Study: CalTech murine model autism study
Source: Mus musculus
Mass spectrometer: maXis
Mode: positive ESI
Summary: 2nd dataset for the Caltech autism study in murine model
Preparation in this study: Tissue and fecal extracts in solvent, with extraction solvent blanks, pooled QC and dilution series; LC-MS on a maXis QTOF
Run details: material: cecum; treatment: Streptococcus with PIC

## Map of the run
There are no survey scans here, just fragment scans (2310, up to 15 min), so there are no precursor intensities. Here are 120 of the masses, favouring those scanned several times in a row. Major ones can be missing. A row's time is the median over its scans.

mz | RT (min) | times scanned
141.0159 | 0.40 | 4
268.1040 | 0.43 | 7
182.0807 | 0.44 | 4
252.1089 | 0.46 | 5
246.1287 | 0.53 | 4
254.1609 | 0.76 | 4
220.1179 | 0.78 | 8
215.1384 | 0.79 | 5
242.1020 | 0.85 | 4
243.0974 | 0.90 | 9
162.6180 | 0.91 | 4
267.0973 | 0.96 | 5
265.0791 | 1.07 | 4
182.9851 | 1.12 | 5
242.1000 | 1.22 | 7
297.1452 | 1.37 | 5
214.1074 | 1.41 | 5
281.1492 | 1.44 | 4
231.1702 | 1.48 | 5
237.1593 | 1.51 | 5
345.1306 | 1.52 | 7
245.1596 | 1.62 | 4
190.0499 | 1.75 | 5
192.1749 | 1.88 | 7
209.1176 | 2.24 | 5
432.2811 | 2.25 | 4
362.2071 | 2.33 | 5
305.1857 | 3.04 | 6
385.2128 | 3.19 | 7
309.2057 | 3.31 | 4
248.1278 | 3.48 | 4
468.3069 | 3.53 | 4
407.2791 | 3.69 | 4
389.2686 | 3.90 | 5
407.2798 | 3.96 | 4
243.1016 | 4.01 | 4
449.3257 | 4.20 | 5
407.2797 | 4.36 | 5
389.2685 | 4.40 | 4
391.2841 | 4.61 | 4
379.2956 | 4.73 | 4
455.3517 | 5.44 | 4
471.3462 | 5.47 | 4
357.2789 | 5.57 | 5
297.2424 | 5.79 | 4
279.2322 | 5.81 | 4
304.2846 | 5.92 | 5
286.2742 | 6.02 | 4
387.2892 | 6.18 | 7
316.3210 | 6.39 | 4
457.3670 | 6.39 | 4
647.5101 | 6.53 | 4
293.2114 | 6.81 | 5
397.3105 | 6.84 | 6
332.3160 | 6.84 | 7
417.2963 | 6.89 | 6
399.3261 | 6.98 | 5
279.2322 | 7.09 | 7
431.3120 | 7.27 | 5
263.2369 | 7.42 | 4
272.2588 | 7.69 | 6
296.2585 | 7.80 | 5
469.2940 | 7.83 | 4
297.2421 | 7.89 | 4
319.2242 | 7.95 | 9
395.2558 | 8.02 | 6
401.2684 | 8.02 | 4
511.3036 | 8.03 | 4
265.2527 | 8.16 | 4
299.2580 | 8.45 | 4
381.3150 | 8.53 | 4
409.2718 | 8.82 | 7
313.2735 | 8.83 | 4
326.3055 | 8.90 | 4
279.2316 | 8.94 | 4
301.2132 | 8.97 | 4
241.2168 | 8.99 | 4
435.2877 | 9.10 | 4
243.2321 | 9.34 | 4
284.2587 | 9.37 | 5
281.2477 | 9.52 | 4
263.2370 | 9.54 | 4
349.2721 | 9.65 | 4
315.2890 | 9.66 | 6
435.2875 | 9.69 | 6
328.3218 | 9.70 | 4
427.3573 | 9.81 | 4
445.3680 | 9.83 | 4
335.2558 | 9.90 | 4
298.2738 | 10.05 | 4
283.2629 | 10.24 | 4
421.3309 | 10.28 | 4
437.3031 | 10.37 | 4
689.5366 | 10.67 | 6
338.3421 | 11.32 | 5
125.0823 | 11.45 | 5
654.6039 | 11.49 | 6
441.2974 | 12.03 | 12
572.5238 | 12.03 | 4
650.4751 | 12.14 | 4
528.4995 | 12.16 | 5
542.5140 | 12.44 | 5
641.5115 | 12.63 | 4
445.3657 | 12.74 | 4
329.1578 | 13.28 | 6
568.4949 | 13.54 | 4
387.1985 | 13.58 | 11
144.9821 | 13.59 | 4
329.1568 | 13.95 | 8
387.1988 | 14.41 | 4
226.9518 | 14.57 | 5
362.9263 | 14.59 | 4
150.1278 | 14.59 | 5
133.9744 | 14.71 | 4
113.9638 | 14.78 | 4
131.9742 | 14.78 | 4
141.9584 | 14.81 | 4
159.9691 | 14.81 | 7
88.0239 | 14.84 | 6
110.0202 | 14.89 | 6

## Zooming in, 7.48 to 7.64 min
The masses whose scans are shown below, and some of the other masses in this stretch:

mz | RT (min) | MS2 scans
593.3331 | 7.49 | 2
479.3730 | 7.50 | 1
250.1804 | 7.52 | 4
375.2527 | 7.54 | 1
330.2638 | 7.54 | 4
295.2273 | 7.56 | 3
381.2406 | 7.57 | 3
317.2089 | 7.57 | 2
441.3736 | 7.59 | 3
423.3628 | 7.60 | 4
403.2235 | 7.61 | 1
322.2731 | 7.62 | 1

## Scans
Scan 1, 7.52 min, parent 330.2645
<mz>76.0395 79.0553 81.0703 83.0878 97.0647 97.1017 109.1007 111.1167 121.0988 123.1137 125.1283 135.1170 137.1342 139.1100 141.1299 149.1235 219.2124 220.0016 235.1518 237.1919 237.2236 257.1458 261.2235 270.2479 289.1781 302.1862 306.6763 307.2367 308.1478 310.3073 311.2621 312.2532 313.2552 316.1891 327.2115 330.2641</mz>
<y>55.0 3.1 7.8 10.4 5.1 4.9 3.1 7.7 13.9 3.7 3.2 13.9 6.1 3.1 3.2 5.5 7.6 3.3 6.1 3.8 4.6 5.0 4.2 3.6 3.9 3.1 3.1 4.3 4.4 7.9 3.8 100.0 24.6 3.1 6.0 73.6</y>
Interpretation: Fragment formulas: 312.2532 C18H34NO3+, 219.2124 C16H27+, 135.1170 C10H15+, 111.1167 C8H15+, 81.0703 C6H9+, 76.0395 C2H6NO2+. [M+H]+ of C18H35NO4; probably 3-hydroxyhexadecanoyl glycine, CCCCCCCCCCCCCC(O)CC(=O)NCC(=O)O or a near isomer. Likely class: Carboxylic acids and derivatives.

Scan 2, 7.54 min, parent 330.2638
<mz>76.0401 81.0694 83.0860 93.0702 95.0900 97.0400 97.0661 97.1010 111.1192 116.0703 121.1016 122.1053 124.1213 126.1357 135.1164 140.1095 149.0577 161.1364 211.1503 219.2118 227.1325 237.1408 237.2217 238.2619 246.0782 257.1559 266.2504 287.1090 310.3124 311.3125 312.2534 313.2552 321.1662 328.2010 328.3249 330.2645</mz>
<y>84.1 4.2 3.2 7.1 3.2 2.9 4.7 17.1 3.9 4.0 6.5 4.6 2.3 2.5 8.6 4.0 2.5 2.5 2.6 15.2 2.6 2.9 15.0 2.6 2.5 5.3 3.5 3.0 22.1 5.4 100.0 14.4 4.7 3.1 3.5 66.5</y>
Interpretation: Tentative: 3-hydroxyhexadecanoyl glycine (C18H35NO4, [M+H]+), CCCCCCCCCCCCCC(O)CC(=O)NCC(=O)O, or a close isomer. Chain isomers are possible. Belongs to Organic acids and derivatives / Carboxylic acids and derivatives.

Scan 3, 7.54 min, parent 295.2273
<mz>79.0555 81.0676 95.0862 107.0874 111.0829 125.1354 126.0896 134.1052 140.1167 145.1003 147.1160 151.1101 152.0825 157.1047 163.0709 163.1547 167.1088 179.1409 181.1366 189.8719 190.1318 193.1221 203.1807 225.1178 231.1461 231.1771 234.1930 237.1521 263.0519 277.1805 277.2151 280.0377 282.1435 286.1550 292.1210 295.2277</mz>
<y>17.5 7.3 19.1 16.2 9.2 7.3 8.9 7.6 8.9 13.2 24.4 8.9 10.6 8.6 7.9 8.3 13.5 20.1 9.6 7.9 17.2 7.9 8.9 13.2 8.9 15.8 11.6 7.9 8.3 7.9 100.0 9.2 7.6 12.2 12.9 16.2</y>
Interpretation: The ion is C18H31O3+.

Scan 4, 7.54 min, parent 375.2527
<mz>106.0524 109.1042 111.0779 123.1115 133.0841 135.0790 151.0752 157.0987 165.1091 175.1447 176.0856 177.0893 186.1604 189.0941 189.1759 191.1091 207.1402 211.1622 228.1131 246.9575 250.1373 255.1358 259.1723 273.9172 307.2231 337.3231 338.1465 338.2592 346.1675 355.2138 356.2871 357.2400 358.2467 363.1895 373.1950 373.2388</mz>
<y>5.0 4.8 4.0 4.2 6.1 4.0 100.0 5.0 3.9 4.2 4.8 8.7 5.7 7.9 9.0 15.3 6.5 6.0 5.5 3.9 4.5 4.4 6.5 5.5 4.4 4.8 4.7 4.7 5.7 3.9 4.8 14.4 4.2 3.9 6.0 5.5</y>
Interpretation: Fragments: 357.2400 C23H33O3+, 151.0752 C9H11O2+. C23H35O4+; most likely C23H34O4 as [M+H]+. No structure assigned.

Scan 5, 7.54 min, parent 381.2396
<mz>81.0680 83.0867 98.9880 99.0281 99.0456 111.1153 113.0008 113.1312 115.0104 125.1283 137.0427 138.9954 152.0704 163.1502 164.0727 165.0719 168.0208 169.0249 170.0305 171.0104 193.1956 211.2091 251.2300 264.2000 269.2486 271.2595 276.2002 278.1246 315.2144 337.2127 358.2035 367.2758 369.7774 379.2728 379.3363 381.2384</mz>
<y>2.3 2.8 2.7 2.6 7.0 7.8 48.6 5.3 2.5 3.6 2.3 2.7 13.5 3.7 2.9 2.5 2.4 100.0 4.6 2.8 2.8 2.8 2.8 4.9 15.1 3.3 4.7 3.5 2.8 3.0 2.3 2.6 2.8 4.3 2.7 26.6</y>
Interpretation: Tentative composition C20H38KO4+. Another ion of the same compound would help confirm this.

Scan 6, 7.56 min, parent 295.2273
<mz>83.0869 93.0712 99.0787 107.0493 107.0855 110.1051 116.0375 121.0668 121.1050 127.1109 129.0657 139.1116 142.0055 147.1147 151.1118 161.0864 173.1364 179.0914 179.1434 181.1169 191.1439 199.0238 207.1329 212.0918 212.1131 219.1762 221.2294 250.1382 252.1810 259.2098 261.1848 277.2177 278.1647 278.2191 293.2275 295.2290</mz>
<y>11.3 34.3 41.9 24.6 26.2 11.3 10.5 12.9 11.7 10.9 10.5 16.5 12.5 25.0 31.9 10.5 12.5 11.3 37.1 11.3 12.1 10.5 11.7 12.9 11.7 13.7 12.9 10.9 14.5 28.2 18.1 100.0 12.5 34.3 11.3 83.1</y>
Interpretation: The ion is C18H31O3+.

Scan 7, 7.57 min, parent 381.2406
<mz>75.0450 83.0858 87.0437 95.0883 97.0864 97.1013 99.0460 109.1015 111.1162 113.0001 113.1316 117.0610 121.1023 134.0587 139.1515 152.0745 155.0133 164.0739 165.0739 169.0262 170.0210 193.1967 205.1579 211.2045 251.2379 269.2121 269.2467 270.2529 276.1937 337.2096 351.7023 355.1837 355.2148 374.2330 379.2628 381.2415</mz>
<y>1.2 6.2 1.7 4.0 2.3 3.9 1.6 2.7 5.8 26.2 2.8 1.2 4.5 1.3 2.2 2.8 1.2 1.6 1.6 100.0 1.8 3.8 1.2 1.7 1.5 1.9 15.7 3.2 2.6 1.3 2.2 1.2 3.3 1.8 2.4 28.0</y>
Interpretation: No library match. Formula candidates: C18H38O6P+, score 0.24. By mass alone: 111.1162 C8H15+, 83.0858 C6H11+.

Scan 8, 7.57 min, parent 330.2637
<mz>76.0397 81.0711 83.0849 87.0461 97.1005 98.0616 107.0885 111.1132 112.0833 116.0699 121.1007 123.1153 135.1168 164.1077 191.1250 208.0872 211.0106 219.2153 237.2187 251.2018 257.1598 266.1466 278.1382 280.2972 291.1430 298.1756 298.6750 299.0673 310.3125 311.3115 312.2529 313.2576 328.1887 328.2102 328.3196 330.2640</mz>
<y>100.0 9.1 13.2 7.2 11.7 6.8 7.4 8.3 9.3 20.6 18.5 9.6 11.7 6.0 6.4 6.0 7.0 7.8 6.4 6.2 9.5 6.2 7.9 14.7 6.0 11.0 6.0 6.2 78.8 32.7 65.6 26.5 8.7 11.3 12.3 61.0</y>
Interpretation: Peaks explained: 312.2529 C18H34NO3+, 76.0397 C2H6NO2+. C18H36NO4+; most likely C18H35NO4 as [M+H]+. No structure assigned. Likely class: Carboxylic acids and derivatives.

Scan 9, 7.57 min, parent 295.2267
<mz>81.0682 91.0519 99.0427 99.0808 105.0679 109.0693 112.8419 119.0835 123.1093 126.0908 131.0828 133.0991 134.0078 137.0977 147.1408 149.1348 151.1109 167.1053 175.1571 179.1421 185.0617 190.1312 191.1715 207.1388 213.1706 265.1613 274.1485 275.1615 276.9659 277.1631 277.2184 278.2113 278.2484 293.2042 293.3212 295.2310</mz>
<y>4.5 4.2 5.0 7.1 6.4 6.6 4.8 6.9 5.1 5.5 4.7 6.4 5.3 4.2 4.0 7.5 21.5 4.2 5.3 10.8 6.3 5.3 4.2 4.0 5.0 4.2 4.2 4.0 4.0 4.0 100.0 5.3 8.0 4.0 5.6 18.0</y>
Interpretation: Fragments: 277.2184 C18H29O2+, 179.1421 C12H19O+, 151.1109 C10H15O+, 99.0808 C6H11O+. The ion is C18H31O3+.

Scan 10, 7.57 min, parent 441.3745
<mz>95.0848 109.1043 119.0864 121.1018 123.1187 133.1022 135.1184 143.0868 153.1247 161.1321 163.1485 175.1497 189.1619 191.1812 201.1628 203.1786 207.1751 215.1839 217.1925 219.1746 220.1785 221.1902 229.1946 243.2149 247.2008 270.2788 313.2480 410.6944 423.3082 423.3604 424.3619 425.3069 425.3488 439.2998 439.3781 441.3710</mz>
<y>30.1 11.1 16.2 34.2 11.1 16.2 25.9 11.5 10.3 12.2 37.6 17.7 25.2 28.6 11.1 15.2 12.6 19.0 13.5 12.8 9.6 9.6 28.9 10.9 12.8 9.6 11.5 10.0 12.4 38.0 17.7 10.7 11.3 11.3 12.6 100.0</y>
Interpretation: The ion is C30H49O2+.

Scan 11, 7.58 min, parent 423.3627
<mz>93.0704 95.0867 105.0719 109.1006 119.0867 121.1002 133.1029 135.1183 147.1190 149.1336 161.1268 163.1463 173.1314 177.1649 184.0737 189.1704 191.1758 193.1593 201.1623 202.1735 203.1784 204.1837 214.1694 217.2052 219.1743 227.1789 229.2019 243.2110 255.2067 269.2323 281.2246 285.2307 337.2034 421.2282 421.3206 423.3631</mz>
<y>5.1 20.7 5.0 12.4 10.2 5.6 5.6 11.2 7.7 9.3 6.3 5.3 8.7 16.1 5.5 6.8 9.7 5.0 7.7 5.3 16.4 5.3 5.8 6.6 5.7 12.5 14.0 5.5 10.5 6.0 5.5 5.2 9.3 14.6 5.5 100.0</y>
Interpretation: The ion is C30H47O+.

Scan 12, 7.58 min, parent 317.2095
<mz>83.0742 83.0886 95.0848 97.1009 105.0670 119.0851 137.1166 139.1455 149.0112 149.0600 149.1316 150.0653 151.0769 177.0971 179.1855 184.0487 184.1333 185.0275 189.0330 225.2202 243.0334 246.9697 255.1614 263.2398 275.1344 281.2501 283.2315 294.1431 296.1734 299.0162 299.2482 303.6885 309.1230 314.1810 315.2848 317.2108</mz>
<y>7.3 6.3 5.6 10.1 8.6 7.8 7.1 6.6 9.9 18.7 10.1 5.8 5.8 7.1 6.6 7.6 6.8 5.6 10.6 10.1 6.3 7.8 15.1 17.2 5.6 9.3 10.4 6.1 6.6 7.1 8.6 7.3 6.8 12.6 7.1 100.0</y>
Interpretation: The ion is C18H30NaO3+. Another ion of the same compound would help confirm this.

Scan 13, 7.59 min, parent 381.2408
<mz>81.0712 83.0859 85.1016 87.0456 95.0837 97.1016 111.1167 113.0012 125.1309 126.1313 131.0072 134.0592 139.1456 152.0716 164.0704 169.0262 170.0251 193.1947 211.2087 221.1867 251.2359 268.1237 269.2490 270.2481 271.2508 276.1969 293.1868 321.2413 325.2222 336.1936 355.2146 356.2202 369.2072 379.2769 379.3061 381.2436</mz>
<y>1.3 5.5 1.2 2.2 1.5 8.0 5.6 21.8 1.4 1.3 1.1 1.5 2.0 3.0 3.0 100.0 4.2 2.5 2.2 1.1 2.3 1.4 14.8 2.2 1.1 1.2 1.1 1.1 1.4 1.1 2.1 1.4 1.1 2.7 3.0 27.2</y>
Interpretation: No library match. Formula candidates: C18H38O6P+, score 0.34. By mass alone: 111.1167 C8H15+, 97.1016 C7H13+, 83.0859 C6H11+.

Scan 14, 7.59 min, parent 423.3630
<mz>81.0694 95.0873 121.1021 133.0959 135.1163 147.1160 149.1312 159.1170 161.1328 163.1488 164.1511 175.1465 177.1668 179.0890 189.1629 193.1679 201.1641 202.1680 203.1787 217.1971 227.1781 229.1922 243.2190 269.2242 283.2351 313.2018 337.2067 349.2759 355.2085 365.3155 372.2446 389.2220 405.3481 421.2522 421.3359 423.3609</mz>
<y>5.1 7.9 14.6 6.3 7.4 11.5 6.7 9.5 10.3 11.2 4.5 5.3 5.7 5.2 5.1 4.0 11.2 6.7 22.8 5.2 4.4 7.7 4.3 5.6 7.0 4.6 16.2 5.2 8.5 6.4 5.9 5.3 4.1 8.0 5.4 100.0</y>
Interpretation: The ion is C30H47O+.

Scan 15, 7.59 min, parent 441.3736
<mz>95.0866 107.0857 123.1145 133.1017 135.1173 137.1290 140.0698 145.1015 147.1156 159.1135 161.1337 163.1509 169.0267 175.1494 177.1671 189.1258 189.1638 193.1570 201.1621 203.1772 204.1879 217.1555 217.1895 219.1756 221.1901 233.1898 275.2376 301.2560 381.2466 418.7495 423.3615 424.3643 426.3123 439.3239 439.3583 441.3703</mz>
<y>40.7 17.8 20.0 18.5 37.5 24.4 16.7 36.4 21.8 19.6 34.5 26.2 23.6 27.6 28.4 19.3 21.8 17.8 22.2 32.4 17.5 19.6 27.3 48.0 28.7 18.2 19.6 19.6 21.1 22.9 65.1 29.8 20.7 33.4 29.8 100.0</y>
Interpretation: The ion is C30H49O2+.

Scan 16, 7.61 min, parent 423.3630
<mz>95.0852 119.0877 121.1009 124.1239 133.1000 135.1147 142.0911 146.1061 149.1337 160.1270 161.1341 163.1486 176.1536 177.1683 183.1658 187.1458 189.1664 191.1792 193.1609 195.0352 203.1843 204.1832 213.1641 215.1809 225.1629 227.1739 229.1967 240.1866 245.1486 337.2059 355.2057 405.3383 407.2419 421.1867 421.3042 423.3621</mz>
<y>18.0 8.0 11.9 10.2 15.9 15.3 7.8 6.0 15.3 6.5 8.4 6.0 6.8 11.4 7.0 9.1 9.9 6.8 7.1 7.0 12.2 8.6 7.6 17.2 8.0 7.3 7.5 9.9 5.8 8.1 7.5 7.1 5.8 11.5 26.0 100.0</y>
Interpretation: The ion is C30H47O+. A better scan would help confirm this.

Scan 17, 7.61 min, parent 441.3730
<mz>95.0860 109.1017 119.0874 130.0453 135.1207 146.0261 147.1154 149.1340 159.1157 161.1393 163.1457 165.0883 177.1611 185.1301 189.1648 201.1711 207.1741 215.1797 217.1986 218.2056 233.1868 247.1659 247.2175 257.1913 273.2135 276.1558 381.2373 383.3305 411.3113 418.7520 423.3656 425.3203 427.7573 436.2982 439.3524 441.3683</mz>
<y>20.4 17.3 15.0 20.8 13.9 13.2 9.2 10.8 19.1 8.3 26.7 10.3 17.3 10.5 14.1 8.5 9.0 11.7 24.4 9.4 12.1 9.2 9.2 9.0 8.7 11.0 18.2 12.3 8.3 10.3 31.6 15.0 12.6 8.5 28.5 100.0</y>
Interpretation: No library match. No formula scored well. Losses from the precursor: H2O to 423.3656. By mass alone: 161.1393 C6H17N4O+, 109.1017 C8H13+, 95.0860 C7H11+.

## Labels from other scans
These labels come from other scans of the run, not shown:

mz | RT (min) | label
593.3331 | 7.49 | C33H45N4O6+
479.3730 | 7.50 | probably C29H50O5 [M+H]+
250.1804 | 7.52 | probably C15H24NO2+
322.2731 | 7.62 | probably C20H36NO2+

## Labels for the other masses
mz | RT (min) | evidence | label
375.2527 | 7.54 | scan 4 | probably C23H34O4 [M+H]+
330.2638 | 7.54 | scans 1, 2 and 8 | likely 3-hydroxyhexadecanoyl glycine or an isomer, C18H35NO4 [M+H]+
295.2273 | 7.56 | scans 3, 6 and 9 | C18H31O3+
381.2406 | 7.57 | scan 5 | tentatively C20H38KO4+
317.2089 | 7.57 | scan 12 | probably C18H30NaO3+
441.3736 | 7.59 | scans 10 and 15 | probably C30H49O2+
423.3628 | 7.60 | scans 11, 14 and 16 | probably C30H47O+
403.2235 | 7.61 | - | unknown